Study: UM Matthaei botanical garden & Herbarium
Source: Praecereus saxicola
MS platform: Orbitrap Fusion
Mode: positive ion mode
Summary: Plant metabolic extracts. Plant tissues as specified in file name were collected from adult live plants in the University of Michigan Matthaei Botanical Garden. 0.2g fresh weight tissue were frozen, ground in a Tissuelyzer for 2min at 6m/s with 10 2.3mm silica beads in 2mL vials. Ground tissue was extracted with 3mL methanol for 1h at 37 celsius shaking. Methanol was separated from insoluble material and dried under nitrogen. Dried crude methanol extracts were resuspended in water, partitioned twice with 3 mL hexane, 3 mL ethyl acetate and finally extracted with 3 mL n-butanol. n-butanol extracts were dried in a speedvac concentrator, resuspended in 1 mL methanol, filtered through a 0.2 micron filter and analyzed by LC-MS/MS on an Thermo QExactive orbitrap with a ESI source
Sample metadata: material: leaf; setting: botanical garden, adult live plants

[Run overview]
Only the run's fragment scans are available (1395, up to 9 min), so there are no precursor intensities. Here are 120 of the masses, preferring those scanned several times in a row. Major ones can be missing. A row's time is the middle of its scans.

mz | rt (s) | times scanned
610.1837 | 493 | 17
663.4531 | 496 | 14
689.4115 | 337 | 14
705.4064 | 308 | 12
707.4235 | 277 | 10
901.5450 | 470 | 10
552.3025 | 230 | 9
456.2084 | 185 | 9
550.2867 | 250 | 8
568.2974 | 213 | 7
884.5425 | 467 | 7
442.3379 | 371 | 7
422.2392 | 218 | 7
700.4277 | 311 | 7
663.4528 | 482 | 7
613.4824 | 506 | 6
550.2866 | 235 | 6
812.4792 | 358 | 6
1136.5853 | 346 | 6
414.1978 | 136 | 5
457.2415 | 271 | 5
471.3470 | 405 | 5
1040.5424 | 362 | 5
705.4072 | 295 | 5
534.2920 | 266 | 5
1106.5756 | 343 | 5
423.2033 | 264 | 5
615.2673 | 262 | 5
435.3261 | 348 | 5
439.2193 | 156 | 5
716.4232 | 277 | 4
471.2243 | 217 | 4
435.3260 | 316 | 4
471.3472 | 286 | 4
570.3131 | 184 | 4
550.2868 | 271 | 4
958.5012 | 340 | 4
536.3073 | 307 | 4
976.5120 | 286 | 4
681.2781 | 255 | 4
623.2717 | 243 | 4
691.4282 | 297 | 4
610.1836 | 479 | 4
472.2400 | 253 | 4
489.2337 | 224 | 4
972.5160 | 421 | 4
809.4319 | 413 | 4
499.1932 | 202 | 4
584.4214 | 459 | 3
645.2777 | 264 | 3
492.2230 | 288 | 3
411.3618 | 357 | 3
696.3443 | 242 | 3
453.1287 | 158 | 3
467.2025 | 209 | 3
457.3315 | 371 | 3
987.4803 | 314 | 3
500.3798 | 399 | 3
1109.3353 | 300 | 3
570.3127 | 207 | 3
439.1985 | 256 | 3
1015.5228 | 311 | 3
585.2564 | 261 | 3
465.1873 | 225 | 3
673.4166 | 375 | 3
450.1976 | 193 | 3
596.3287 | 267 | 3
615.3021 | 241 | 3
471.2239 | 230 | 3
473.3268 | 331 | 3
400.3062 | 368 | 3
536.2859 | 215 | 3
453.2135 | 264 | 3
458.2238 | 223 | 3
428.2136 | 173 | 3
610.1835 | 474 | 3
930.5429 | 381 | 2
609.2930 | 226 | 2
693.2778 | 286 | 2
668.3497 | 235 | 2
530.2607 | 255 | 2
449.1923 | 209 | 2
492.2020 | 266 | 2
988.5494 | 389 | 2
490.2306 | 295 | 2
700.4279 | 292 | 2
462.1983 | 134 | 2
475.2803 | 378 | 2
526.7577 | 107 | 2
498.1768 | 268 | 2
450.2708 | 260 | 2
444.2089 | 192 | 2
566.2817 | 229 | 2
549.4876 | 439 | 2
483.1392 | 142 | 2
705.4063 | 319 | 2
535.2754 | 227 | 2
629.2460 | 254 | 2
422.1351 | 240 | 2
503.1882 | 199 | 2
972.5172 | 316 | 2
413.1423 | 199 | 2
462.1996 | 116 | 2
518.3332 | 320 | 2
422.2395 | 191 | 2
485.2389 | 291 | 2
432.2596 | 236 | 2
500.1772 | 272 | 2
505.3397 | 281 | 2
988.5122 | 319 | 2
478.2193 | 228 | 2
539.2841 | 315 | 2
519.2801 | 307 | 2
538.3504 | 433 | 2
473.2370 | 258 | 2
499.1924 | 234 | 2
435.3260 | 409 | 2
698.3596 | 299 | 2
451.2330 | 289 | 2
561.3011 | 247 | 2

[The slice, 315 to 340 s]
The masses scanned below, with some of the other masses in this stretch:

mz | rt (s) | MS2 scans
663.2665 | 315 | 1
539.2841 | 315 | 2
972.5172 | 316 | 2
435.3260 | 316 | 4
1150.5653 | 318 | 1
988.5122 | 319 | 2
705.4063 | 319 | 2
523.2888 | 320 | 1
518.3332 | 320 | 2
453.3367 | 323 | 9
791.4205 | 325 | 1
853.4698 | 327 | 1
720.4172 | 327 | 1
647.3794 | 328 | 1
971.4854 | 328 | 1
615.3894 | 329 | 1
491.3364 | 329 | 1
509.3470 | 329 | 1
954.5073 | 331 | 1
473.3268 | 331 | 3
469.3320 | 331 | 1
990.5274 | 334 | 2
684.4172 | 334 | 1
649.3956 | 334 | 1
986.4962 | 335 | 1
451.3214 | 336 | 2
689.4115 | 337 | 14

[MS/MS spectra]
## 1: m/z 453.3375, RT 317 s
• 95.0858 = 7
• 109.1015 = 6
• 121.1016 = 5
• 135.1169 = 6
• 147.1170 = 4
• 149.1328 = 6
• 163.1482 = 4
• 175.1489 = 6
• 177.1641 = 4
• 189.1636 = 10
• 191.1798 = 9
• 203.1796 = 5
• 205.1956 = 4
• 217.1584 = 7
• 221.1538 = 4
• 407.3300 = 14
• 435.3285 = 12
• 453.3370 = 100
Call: The ion is C30H45O3+. Confidence 1.00. Class: Prenol lipids. May be an in-source fragment.
Fragment ions:
  m/z 453.3370 precursor
  m/z 407.3300 C29H43O+
  m/z 221.1538 C14H21O2+
  m/z 217.1584 C15H21O+
  m/z 205.1956 C15H25+
  m/z 203.1796 C15H23+
  m/z 191.1798 C14H23+
  m/z 189.1636 C14H21+
  m/z 177.1641 C13H21+
  m/z 175.1489 C13H19+
  m/z 163.1482 C12H19+
  m/z 149.1328 C11H17+
  m/z 147.1170 C11H15+
  m/z 135.1169 C10H15+
  m/z 121.1016 C9H13+
  m/z 109.1015 C8H13+
  m/z 95.0858 C7H11+

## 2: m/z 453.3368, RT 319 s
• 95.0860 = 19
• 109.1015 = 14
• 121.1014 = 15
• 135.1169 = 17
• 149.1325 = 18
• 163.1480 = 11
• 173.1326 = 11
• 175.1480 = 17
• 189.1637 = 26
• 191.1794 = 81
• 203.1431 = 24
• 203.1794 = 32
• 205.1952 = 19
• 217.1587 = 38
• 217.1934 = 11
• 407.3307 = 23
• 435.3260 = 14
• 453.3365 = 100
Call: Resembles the [M+H-H2O]+ spectrum of Oleanolic acid (CC1(C)CCC2(C(=O)O)CCC3(C)C(=CCC4C5(C)CCC(O)C(C)(C)C5CCC43C)C2C1, m/z 439.3571); the precursor differs by +O -H2. (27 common, 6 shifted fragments) Ion formula C30H45O3+. Reads as CH2 oxidized to a carbonyl. The link is tentative.
Fragment ions:
  m/z 453.3365 precursor
  m/z 407.3307 C29H43O+
  m/z 217.1587 C15H21O+
  m/z 205.1952 C15H25+
  m/z 203.1794 C15H23+
  m/z 203.1431 C14H19O+
  m/z 191.1794 C14H23+
  m/z 189.1637 C14H21+
  m/z 175.1480 C13H19+
  m/z 163.1480 C12H19+
  m/z 149.1325 C11H17+
  m/z 135.1169 C10H15+
  m/z 121.1014 C9H13+
  m/z 109.1015 C8H13+
  m/z 95.0860 C7H11+

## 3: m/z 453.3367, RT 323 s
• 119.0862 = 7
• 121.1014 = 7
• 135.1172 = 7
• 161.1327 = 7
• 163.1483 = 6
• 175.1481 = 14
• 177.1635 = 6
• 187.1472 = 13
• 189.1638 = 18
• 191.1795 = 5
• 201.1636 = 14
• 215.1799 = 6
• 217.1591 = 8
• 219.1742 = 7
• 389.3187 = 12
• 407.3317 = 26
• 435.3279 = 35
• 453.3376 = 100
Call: The ion is C30H45O3+. Confidence 1.00. Class: Prenol lipids.
Structure candidates, most likely first:
  enoxolone, CC1(C(=O)O)CCC2(C)CCC3(C)C(=CC(=O)C4C5(C)CCC(O)C(C)(C)C5CCC43C)C2C1 as [M+H-H2O]+: 15%
  CC1(C)CCC2(C(=O)O)CCC3(C)C(C(=O)C=C4C5(C)CC=CC(C)(C)C5CCC43C)C2C1 as [M+H]+: 7%
  C=C(C)C1CCC2(C(=O)O)CCC3(C)C(CCC4C5(C)CCC(=O)C(C)(C)C5C(O)CC43C)C12 as [M+H-H2O]+: 6%
  CC1(C(=O)O)CCC2(C)CCC3(C)C(=C2C1)CC(=O)C1C2(C)CC=CC(C)(C)C2CCC13C as [M+H]+ (in silico): 4%
  something else: 68%
Fragment ions:
  m/z 453.3376 precursor
  m/z 407.3317 C29H43O+
  m/z 219.1742 C15H23O+
  m/z 217.1591 C15H21O+
  m/z 215.1799 C16H23+
  m/z 201.1636 C15H21+
  m/z 191.1795 C14H23+
  m/z 189.1638 C14H21+
  m/z 187.1472 C14H19+
  m/z 177.1635 C13H21+
  m/z 175.1481 C13H19+
  m/z 163.1483 C12H19+
  m/z 161.1327 C12H17+
  m/z 135.1172 C10H15+
  m/z 121.1014 C9H13+
  m/z 119.0862 C9H11+

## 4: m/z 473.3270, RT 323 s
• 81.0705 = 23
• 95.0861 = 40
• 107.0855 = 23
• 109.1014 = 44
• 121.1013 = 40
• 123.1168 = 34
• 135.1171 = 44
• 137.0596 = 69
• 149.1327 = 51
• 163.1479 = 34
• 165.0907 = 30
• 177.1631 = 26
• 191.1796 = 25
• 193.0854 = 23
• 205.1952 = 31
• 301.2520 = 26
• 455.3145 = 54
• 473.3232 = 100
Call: Candidate ion formulas, none certain: C29H45O5+ 0.78. Assuming C29H45O5+: fragments: 455.3145 C29H43O4+, 301.2520 C21H33O+, 205.1952 C15H25+, 193.0854 C11H13O3+, 191.1796 C14H23+, 177.1631 C13H21+, 165.0907 C10H13O2+, 163.1479 C12H19+, 149.1327 C11H17+, 137.0596 C8H9O2+, 135.1171 C10H15+, 123.1168 C9H15+, 121.1013 C9H13+, 109.1014 C8H13+, 107.0855 C8H11+, 95.0861 C7H11+, 81.0705 C6H9+. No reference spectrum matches. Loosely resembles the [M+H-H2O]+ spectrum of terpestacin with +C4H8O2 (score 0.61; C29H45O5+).

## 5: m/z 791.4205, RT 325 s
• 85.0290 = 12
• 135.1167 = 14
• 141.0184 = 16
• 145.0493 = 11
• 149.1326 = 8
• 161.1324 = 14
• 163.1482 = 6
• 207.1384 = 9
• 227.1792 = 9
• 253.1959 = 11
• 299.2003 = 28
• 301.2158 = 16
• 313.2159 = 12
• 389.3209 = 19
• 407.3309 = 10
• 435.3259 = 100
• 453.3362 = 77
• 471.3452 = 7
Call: Tentative composition C42H63O14+. Confidence 0.69.
Fragment ions:
  m/z 453.3362 C30H45O3+
  m/z 435.3259 C30H43O2+
  m/z 407.3309 C29H43O+
  m/z 389.3209 C29H41+
  m/z 313.2159 C21H29O2+
  m/z 301.2158 C20H29O2+
  m/z 299.2003 C20H27O2+
  m/z 253.1959 C19H25+
  m/z 227.1792 C17H23+
  m/z 207.1384 C13H19O2+
  m/z 163.1482 C12H19+
  m/z 161.1324 C12H17+
  m/z 149.1326 C11H17+
  m/z 145.0493 C6H9O4+
  m/z 141.0184 C6H5O4+
  m/z 135.1167 C10H15+
  m/z 85.0290 C4H5O2+

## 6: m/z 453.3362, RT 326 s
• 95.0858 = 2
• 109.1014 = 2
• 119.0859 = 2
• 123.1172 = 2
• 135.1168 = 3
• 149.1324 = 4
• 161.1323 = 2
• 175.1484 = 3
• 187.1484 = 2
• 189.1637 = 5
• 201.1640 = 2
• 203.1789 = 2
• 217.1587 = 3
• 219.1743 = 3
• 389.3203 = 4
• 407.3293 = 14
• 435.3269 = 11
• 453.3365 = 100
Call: The ion is C30H45O3+. Confidence 1.00. Class: Prenol lipids.
Structure candidates, most likely first:
  enoxolone, CC1(C(=O)O)CCC2(C)CCC3(C)C(=CC(=O)C4C5(C)CCC(O)C(C)(C)C5CCC43C)C2C1 as [M+H-H2O]+: 15%
  CC1(C)CCC2(C(=O)O)CCC3(C)C(C(=O)C=C4C5(C)CC=CC(C)(C)C5CCC43C)C2C1 as [M+H]+: 7%
  C=C(C)C1CCC2(C(=O)O)CCC3(C)C(CCC4C5(C)CCC(=O)C(C)(C)C5C(O)CC43C)C12 as [M+H-H2O]+: 6%
  CC1(C(=O)O)CCC2(C)CCC3(C)C(=C2C1)CC(=O)C1C2(C)CC=CC(C)(C)C2CCC13C as [M+H]+ (in silico): 4%
  something else: 68%
Fragment ions:
  m/z 453.3365 precursor
  m/z 435.3269 C30H43O2+
  m/z 389.3203 C29H41+
  m/z 219.1743 C15H23O+
  m/z 217.1587 C15H21O+
  m/z 203.1789 C15H23+
  m/z 201.1640 C15H21+
  m/z 189.1637 C14H21+
  m/z 187.1484 C14H19+
  m/z 175.1484 C13H19+
  m/z 161.1323 C12H17+
  m/z 149.1324 C11H17+
  m/z 135.1168 C10H15+
  m/z 123.1172 C9H15+
  m/z 119.0859 C9H11+
  m/z 109.1014 C8H13+
  m/z 95.0858 C7H11+

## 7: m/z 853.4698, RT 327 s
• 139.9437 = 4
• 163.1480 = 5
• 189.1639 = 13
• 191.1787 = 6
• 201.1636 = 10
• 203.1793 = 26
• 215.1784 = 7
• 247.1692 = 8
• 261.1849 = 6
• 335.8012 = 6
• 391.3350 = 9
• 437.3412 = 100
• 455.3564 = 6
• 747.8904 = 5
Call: Tentative composition C43H69N2O15+. Another ion of the same compound would help confirm this. Confidence 0.61.
Fragment ions:
  m/z 437.3412 C30H45O2+
  m/z 391.3350 C29H43+
  m/z 261.1849 C17H25O2+
  m/z 247.1692 C16H23O2+
  m/z 203.1793 C15H23+
  m/z 201.1636 C15H21+
  m/z 191.1787 C14H23+
  m/z 189.1639 C14H21+
  m/z 163.1480 C12H19+

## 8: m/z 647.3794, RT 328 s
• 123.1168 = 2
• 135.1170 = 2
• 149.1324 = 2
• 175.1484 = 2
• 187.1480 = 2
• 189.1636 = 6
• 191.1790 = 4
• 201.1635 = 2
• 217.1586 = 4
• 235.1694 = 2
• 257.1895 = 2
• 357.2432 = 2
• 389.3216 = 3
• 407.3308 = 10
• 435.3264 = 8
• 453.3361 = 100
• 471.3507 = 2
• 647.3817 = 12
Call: Monoglucuronylglycyrrhetinic acid, C36H54O10, [M+H]+, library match (level 2). SMILES CC1(C(=O)O)CCC2(C)CCC3(C)C(=CC(=O)C4C5(C)CCC(OC6OC(C(=O)O)C(O)C(O)C6O)C(C)(C)C5CCC43C)C2C1 Regioisomers cannot be ruled out by MS2. Compound class: Lipids and lipid-like molecules > Prenol lipids.
Fragment ions:
  m/z 647.3817 precursor
  m/z 453.3361 C30H45O3+
  m/z 435.3264 C30H43O2+
  m/z 407.3308 C29H43O+
  m/z 357.2432 C23H33O3+
  m/z 235.1694 C15H23O2+
  m/z 217.1586 C15H21O+
  m/z 189.1636 C14H21+
  m/z 149.1324 C11H17+
  m/z 123.1168 C9H15+

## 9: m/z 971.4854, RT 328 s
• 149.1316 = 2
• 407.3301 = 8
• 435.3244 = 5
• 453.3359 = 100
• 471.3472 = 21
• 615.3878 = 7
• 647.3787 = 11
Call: C48H75O20+; most likely C48H74O20 as [M+H]+. No structure assigned. This scan alone may not settle the call. Confidence 0.88.
Fragment ions:
  m/z 647.3787 C36H55O10+
  m/z 615.3878 C36H55O8+
  m/z 471.3472 C30H47O4+
  m/z 453.3359 C30H45O3+
  m/z 407.3301 C29H43O+

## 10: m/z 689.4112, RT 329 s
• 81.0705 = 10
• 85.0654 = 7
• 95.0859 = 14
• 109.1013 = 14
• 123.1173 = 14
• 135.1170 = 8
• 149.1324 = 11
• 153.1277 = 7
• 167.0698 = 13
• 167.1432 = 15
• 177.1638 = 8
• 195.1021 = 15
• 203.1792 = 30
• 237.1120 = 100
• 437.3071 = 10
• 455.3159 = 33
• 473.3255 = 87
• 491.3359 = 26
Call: Low-mass fragments fit 167.1432 C11H19O+, 153.1277 C10H17O+, 149.1324 C11H17+, 135.1170 C10H15+, 123.1173 C9H15+, 109.1013 C8H13+, 95.0859 C7H11+. No formula scored well. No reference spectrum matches.

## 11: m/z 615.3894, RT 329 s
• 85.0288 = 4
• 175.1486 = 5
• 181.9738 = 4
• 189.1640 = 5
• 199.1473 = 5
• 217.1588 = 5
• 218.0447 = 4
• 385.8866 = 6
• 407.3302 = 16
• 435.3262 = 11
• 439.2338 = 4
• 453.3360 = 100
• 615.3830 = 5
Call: C36H55O8+; most likely C36H54O8 as [M+H]+. No structure assigned. Confidence 0.83.
Fragment ions:
  m/z 615.3830 precursor
  m/z 453.3360 C30H45O3+
  m/z 439.2338 C23H35O8+
  m/z 435.3262 C30H43O2+
  m/z 407.3302 C29H43O+
  m/z 217.1588 C15H21O+
  m/z 199.1473 C15H19+
  m/z 189.1640 C14H21+
  m/z 175.1486 C13H19+

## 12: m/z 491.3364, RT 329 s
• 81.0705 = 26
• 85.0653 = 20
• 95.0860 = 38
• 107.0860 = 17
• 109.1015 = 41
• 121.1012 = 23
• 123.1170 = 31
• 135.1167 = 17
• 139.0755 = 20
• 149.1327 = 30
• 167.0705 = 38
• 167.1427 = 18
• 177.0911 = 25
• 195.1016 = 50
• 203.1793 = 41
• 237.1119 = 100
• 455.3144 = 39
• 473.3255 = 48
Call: Tentative composition C29H47O6+. Confidence 0.86.
Fragment ions:
  m/z 473.3255 C29H45O5+
  m/z 455.3144 C29H43O4+
  m/z 237.1119 C13H17O4+
  m/z 203.1793 C15H23+
  m/z 195.1016 C11H15O3+
  m/z 177.0911 C11H13O2+
  m/z 167.1427 C11H19O+
  m/z 167.0705 C9H11O3+
  m/z 149.1327 C11H17+
  m/z 139.0755 C8H11O2+
  m/z 135.1167 C10H15+
  m/z 123.1170 C9H15+
  m/z 121.1012 C9H13+
  m/z 109.1015 C8H13+
  m/z 107.0860 C8H11+
  m/z 95.0860 C7H11+
  m/z 85.0653 C5H9O+
  m/z 81.0705 C6H9+

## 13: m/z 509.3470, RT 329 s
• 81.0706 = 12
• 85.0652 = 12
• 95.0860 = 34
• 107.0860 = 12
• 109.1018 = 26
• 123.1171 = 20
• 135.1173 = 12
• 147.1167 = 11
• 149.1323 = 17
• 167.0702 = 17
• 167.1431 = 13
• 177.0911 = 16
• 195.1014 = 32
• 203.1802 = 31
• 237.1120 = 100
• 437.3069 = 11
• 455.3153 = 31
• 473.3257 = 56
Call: The ion is C29H49O7+. Confidence 0.90.
Fragment ions:
  m/z 473.3257 C29H45O5+
  m/z 455.3153 C29H43O4+
  m/z 237.1120 C13H17O4+
  m/z 203.1802 C15H23+
  m/z 195.1014 C11H15O3+
  m/z 177.0911 C11H13O2+
  m/z 167.1431 C11H19O+
  m/z 167.0702 C9H11O3+
  m/z 149.1323 C11H17+
  m/z 147.1167 C11H15+
  m/z 135.1173 C10H15+
  m/z 123.1171 C9H15+
  m/z 109.1018 C8H13+
  m/z 107.0860 C8H11+
  m/z 95.0860 C7H11+
  m/z 85.0652 C5H9O+
  m/z 81.0706 C6H9+

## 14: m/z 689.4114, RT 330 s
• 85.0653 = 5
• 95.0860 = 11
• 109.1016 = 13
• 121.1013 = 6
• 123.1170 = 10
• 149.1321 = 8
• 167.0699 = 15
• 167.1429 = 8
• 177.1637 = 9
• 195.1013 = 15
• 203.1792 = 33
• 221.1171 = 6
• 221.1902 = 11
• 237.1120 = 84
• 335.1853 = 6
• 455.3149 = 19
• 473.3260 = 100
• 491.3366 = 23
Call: Low-mass fragments fit 167.1429 C11H19O+, 149.1321 C11H17+, 123.1170 C9H15+, 121.1013 C9H13+, 109.1016 C8H13+, 95.0860 C7H11+, 85.0653 C5H9O+. Candidate ion formulas, none certain: C36H57N4O9+ 0.10. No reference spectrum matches.

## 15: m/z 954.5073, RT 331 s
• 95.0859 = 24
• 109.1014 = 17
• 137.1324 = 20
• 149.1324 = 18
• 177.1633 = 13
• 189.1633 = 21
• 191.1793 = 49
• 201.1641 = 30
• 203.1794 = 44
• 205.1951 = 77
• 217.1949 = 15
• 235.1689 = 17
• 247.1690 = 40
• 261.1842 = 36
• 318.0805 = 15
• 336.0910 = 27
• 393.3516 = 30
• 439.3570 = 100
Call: Low-mass fragments fit 149.1324 C11H17+, 137.1324 C10H17+, 109.1014 C8H13+, 95.0859 C7H11+. No formula scored well. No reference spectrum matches.

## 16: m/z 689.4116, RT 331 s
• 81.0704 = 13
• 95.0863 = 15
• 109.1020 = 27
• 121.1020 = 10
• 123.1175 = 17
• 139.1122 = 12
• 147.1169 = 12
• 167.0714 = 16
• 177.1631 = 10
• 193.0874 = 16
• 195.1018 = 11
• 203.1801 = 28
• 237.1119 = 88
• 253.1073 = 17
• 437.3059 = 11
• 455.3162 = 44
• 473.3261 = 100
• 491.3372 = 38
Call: Low-mass fragments fit 147.1169 C11H15+, 139.1122 C9H15O+, 81.0704 C6H9+. No formula scored well. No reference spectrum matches.

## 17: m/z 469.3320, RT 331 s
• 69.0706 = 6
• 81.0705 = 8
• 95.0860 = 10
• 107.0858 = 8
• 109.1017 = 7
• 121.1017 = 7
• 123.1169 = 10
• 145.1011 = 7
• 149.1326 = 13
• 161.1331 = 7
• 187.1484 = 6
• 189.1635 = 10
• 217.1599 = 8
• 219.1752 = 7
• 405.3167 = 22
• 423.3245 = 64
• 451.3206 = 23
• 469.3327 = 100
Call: The ion is C30H45O4+. Confidence 1.00. Class: Prenol lipids.
Fragment ions:
  m/z 469.3327 precursor
  m/z 451.3206 C30H43O3+
  m/z 219.1752 C15H23O+
  m/z 189.1635 C14H21+
  m/z 187.1484 C14H19+
  m/z 161.1331 C12H17+
  m/z 149.1326 C11H17+
  m/z 145.1011 C11H13+
  m/z 123.1169 C9H15+
  m/z 121.1017 C9H13+
  m/z 109.1017 C8H13+
  m/z 107.0858 C8H11+
  m/z 95.0860 C7H11+
  m/z 81.0705 C6H9+
  m/z 69.0706 C5H9+

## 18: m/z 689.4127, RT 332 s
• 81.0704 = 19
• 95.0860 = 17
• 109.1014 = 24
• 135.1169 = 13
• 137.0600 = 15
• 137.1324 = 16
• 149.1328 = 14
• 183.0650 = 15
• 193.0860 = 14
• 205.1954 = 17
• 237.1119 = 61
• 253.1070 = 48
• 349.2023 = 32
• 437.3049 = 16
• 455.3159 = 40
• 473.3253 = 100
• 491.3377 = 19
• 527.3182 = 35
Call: Low-mass fragments fit 149.1328 C11H17+, 137.1324 C10H17+, 137.0600 C8H9O2+, 135.1169 C10H15+, 109.1014 C8H13+, 95.0860 C7H11+, 81.0704 C6H9+. No formula scored well. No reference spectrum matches.

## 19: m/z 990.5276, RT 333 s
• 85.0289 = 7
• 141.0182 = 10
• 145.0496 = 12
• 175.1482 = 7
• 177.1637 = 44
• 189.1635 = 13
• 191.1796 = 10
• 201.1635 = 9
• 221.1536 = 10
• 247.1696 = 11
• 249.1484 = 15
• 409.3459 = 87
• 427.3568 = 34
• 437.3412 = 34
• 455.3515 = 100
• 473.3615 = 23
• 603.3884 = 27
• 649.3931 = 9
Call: Tentatively CC1(C)CCC2(C(=O)OC3OC(CO)C(O)C(O)C3O)CCC3(C)C(=CCC4C5(C)CCC(OC6OC(C(=O)O)C(O)C(O)C6OC6OC(CO)C(O)C(O)C6O)C(C)(CO)C5CCC43C)C2C1 or a related isomer (C48H76O20, [M+NH4]+). Confidence 0.52. Class: Prenol lipids.
Structure candidates for C48H76O20 [M+NH4]+, most likely first:
  CC1(C)CCC2(C(=O)OC3OC(CO)C(O)C(O)C3O)CCC3(C)C(=CCC4C5(C)CCC(OC6OC(C(=O)O)C(O)C(O)C6OC6OC(CO)C(O)C(O)C6O)C(C)(CO)C5CCC43C)C2C1: 10%
  CC1(C)CCC2(C(=O)OC3OC(CO)C(O)C(O)C3O)CCC3(C)C(=CCC4C5(C)CCC(OC6OC(C(=O)O)C(O)C(OC7OC(CO)C(O)C(O)C7O)C6O)C(C)(CO)C5CCC43C)C2C1: 3%
  something else: 87%
Fragment ions:
  m/z 649.3931 C36H57O10+
  m/z 603.3884 C35H55O8+
  m/z 473.3615 C30H49O4+
  m/z 455.3515 C30H47O3+
  m/z 437.3412 C30H45O2+
  m/z 427.3568 C29H47O2+
  m/z 409.3459 C29H45O+
  m/z 249.1484 C15H21O3+
  m/z 247.1696 C16H23O2+
  m/z 221.1536 C14H21O2+
  m/z 201.1635 C15H21+
  m/z 191.1796 C14H23+
  m/z 189.1635 C14H21+
  m/z 177.1637 C13H21+
  m/z 175.1482 C13H19+
  m/z 145.0496 C6H9O4+
  m/z 141.0182 C6H5O4+
  m/z 85.0289 C4H5O2+

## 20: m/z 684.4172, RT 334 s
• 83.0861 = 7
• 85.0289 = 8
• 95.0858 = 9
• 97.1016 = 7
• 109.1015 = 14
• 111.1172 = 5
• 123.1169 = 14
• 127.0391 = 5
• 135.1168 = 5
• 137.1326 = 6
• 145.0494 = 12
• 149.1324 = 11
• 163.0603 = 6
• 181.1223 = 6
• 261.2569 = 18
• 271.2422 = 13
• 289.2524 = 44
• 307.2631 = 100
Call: C32H62NO14+; most likely C32H58O14 as [M+NH4]+. No structure assigned. Confidence 0.85.
Fragment ions:
  m/z 307.2631 C20H35O2+
  m/z 289.2524 C20H33O+
  m/z 271.2422 C20H31+
  m/z 261.2569 C19H33+
  m/z 181.1223 C11H17O2+
  m/z 163.0603 C6H11O5+
  m/z 149.1324 C11H17+
  m/z 145.0494 C6H9O4+
  m/z 137.1326 C10H17+
  m/z 135.1168 C10H15+
  m/z 127.0391 C6H7O3+
  m/z 123.1169 C9H15+
  m/z 111.1172 C8H15+
  m/z 109.1015 C8H13+
  m/z 97.1016 C7H13+
  m/z 95.0858 C7H11+
  m/z 85.0289 C4H5O2+
  m/z 83.0861 C6H11+

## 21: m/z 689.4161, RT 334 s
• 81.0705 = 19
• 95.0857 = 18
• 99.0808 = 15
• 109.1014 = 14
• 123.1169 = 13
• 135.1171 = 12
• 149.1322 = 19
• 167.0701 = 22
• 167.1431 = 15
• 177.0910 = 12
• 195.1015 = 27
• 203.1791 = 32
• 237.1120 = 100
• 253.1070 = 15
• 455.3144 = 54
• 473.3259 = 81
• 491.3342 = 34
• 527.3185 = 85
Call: Low-mass fragments fit 167.1431 C11H19O+, 149.1322 C11H17+, 135.1171 C10H15+, 123.1169 C9H15+, 109.1014 C8H13+, 99.0808 C6H11O+, 95.0857 C7H11+. Candidate ion formulas, none certain: C41H57N2O7+ 0.23. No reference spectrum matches.

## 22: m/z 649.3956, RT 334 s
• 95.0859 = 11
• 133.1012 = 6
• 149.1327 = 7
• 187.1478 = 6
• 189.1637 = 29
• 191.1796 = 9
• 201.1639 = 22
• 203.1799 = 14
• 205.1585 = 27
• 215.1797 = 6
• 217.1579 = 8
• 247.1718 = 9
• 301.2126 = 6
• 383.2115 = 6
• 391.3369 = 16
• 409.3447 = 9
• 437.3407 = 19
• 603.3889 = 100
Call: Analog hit: Hederagenin | CC1(C)CCC2(C(=O)O)CCC3(C)C(=CCC4C5(C)CCC(O)C(C)(CO)C5CCC43C)C2C1 | [M+H]+ | delta +176.0321 | +C6H8O6. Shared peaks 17, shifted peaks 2. So [M+H]+ of C36H56O10. Treat the relationship as a lead only.
Fragment ions:
  m/z 603.3889 C35H55O8+
  m/z 437.3407 C30H45O2+
  m/z 391.3369 C29H43+
  m/z 215.1797 C16H23+
  m/z 205.1585 C14H21O+
  m/z 203.1799 C15H23+
  m/z 201.1639 C15H21+
  m/z 191.1796 C14H23+
  m/z 189.1637 C14H21+
  m/z 187.1478 C14H19+
  m/z 149.1327 C11H17+
  m/z 133.1012 C10H13+
  m/z 95.0859 C7H11+

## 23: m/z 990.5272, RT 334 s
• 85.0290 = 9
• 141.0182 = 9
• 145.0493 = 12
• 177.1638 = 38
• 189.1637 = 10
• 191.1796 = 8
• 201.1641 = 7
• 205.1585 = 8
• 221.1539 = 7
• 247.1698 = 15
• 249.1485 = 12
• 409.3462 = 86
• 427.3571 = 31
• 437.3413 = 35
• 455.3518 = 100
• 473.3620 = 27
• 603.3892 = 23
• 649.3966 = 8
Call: Tentatively CC1(C)CCC2(C(=O)OC3OC(CO)C(O)C(O)C3O)CCC3(C)C(=CCC4C5(C)CCC(OC6OC(C(=O)O)C(O)C(O)C6OC6OC(CO)C(O)C(O)C6O)C(C)(CO)C5CCC43C)C2C1 or a related isomer (C48H76O20, [M+NH4]+). Confidence 0.52. Class: Prenol lipids.
Structure candidates for C48H76O20 [M+NH4]+, most likely first:
  CC1(C)CCC2(C(=O)OC3OC(CO)C(O)C(O)C3O)CCC3(C)C(=CCC4C5(C)CCC(OC6OC(C(=O)O)C(O)C(O)C6OC6OC(CO)C(O)C(O)C6O)C(C)(CO)C5CCC43C)C2C1: 10%
  CC1(C)CCC2(C(=O)OC3OC(CO)C(O)C(O)C3O)CCC3(C)C(=CCC4C5(C)CCC(OC6OC(C(=O)O)C(O)C(OC7OC(CO)C(O)C(O)C7O)C6O)C(C)(CO)C5CCC43C)C2C1: 3%
  something else: 87%
Fragment ions:
  m/z 649.3966 C36H57O10+
  m/z 603.3892 C35H55O8+
  m/z 473.3620 C30H49O4+
  m/z 455.3518 C30H47O3+
  m/z 437.3413 C30H45O2+
  m/z 427.3571 C29H47O2+
  m/z 409.3462 C29H45O+
  m/z 249.1485 C15H21O3+
  m/z 247.1698 C16H23O2+
  m/z 221.1539 C14H21O2+
  m/z 205.1585 C14H21O+
  m/z 201.1641 C15H21+
  m/z 191.1796 C14H23+
  m/z 189.1637 C14H21+
  m/z 177.1638 C13H21+
  m/z 145.0493 C6H9O4+
  m/z 141.0182 C6H5O4+
  m/z 85.0290 C4H5O2+

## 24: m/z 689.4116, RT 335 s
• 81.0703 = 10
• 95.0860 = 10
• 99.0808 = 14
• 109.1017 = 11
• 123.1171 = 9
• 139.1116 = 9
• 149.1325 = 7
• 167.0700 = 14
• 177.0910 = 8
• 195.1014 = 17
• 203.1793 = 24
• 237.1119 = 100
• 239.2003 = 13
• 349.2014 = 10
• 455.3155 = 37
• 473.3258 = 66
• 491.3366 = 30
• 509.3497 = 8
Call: Low-mass fragments fit 149.1325 C11H17+, 139.1116 C9H15O+, 123.1171 C9H15+, 99.0808 C6H11O+, 95.0860 C7H11+, 81.0703 C6H9+. Candidate ion formulas, none certain: C36H57N4O9+ 0.17. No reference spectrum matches.

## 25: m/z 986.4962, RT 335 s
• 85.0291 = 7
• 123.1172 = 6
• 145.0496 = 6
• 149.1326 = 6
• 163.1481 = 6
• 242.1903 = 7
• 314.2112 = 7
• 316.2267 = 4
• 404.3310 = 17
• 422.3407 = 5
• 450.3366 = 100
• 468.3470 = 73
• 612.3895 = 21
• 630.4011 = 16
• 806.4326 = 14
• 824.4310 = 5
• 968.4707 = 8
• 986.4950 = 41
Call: Tentative composition C48H76NO20+. Another ion of the same compound would help confirm this. Confidence 0.74.
Fragment ions:
  m/z 986.4950 precursor
  m/z 806.4326 C42H64NO14+
  m/z 630.4011 C36H56NO8+
  m/z 612.3895 C36H54NO7+
  m/z 468.3470 C30H46NO3+
  m/z 450.3366 C30H44NO2+
  m/z 422.3407 C29H44NO+
  m/z 404.3310 C29H42N+
  m/z 316.2267 C20H30NO2+
  m/z 314.2112 C20H28NO2+
  m/z 242.1903 C17H24N+
  m/z 163.1481 C12H19+
  m/z 149.1326 C11H17+
  m/z 145.0496 C6H9O4+
  m/z 123.1172 C9H15+
  m/z 85.0291 C4H5O2+

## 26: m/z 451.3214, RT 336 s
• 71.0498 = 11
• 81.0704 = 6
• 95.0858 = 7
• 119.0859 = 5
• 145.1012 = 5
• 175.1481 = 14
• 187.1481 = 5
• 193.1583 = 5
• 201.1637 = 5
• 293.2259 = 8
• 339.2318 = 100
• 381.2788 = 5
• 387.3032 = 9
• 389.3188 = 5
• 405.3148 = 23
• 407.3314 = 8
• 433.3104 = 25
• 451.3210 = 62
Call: Tentative composition C30H43O3+. Confidence 0.70.
Fragment ions:
  m/z 451.3210 precursor
  m/z 433.3104 C30H41O2+
  m/z 407.3314 C29H43O+
  m/z 405.3148 C29H41O+
  m/z 381.2788 C26H37O2+
  m/z 339.2318 C23H31O2+
  m/z 293.2259 C22H29+
  m/z 201.1637 C15H21+
  m/z 193.1583 C13H21O+
  m/z 187.1481 C14H19+
  m/z 175.1481 C13H19+
  m/z 145.1012 C11H13+
  m/z 119.0859 C9H11+
  m/z 95.0858 C7H11+
  m/z 81.0704 C6H9+
  m/z 71.0498 C4H7O+

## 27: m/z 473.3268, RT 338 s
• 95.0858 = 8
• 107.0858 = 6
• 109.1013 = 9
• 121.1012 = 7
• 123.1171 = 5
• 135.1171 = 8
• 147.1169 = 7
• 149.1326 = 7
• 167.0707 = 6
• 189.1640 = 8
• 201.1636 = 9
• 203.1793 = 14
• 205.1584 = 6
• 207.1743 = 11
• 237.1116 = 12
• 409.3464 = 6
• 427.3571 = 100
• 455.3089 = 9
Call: Tentative composition C29H45O5+. Another ion of the same compound would help confirm this. Some main peaks are unassigned, so the spectrum may be mixed.

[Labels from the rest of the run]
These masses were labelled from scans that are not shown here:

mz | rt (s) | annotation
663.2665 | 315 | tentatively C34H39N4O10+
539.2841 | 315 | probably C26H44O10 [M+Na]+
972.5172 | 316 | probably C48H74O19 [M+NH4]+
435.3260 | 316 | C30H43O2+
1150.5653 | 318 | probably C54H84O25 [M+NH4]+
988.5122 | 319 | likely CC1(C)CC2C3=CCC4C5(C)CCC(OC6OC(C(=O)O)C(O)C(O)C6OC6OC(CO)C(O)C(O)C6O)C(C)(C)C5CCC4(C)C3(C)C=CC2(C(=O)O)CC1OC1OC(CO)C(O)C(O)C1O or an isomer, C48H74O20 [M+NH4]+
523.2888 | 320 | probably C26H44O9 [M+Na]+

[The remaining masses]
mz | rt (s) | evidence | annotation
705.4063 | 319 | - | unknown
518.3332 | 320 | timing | probably [M+NH4]+ of the molecule that gives 523.2888 (C26H44O9)
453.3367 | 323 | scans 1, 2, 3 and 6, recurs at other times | C30H45O3+ (perhaps background, or a peak's tail)
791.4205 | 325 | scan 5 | tentatively C42H63O14+
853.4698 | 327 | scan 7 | tentatively C43H69N2O15+
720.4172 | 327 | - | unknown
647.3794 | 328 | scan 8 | putatively Monoglucuronylglycyrrhetinic acid or an isomer, C36H54O10 [M+H]+
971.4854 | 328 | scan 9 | probably C48H74O20 [M+H]+
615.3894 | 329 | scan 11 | probably C36H54O8 [M+H]+
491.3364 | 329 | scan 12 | tentatively C29H47O6+
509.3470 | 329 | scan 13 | C29H49O7+
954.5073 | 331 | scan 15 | unknown
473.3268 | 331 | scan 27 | tentatively C29H45O5+ (the spectrum may be mixed)
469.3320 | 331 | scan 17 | C30H45O4+
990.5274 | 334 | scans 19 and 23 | tentatively CC1(C)CCC2(C(=O)OC3OC(CO)C(O)C(O)C3O)CCC3(C)C(=CCC4C5(C)CCC(OC6OC(C(=O)O)C(O)C(O)C6OC6OC(CO)C(O)C(O)C6O)C(C)(CO)C5CCC43C)C2C1 or an isomer, C48H76O20 [M+NH4]+
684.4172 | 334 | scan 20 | probably C32H58O14 [M+NH4]+
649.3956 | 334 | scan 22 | probably C36H56O10 [M+H]+
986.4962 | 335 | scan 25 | tentatively C48H76NO20+
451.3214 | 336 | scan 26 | tentatively C30H43O3+
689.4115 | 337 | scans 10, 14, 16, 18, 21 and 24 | unknown

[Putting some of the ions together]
- At 320 s, 2 masses probably come from one molecule, C26H44O9: 523.2888 [M+Na]+ and 518.3332 [M+NH4]+.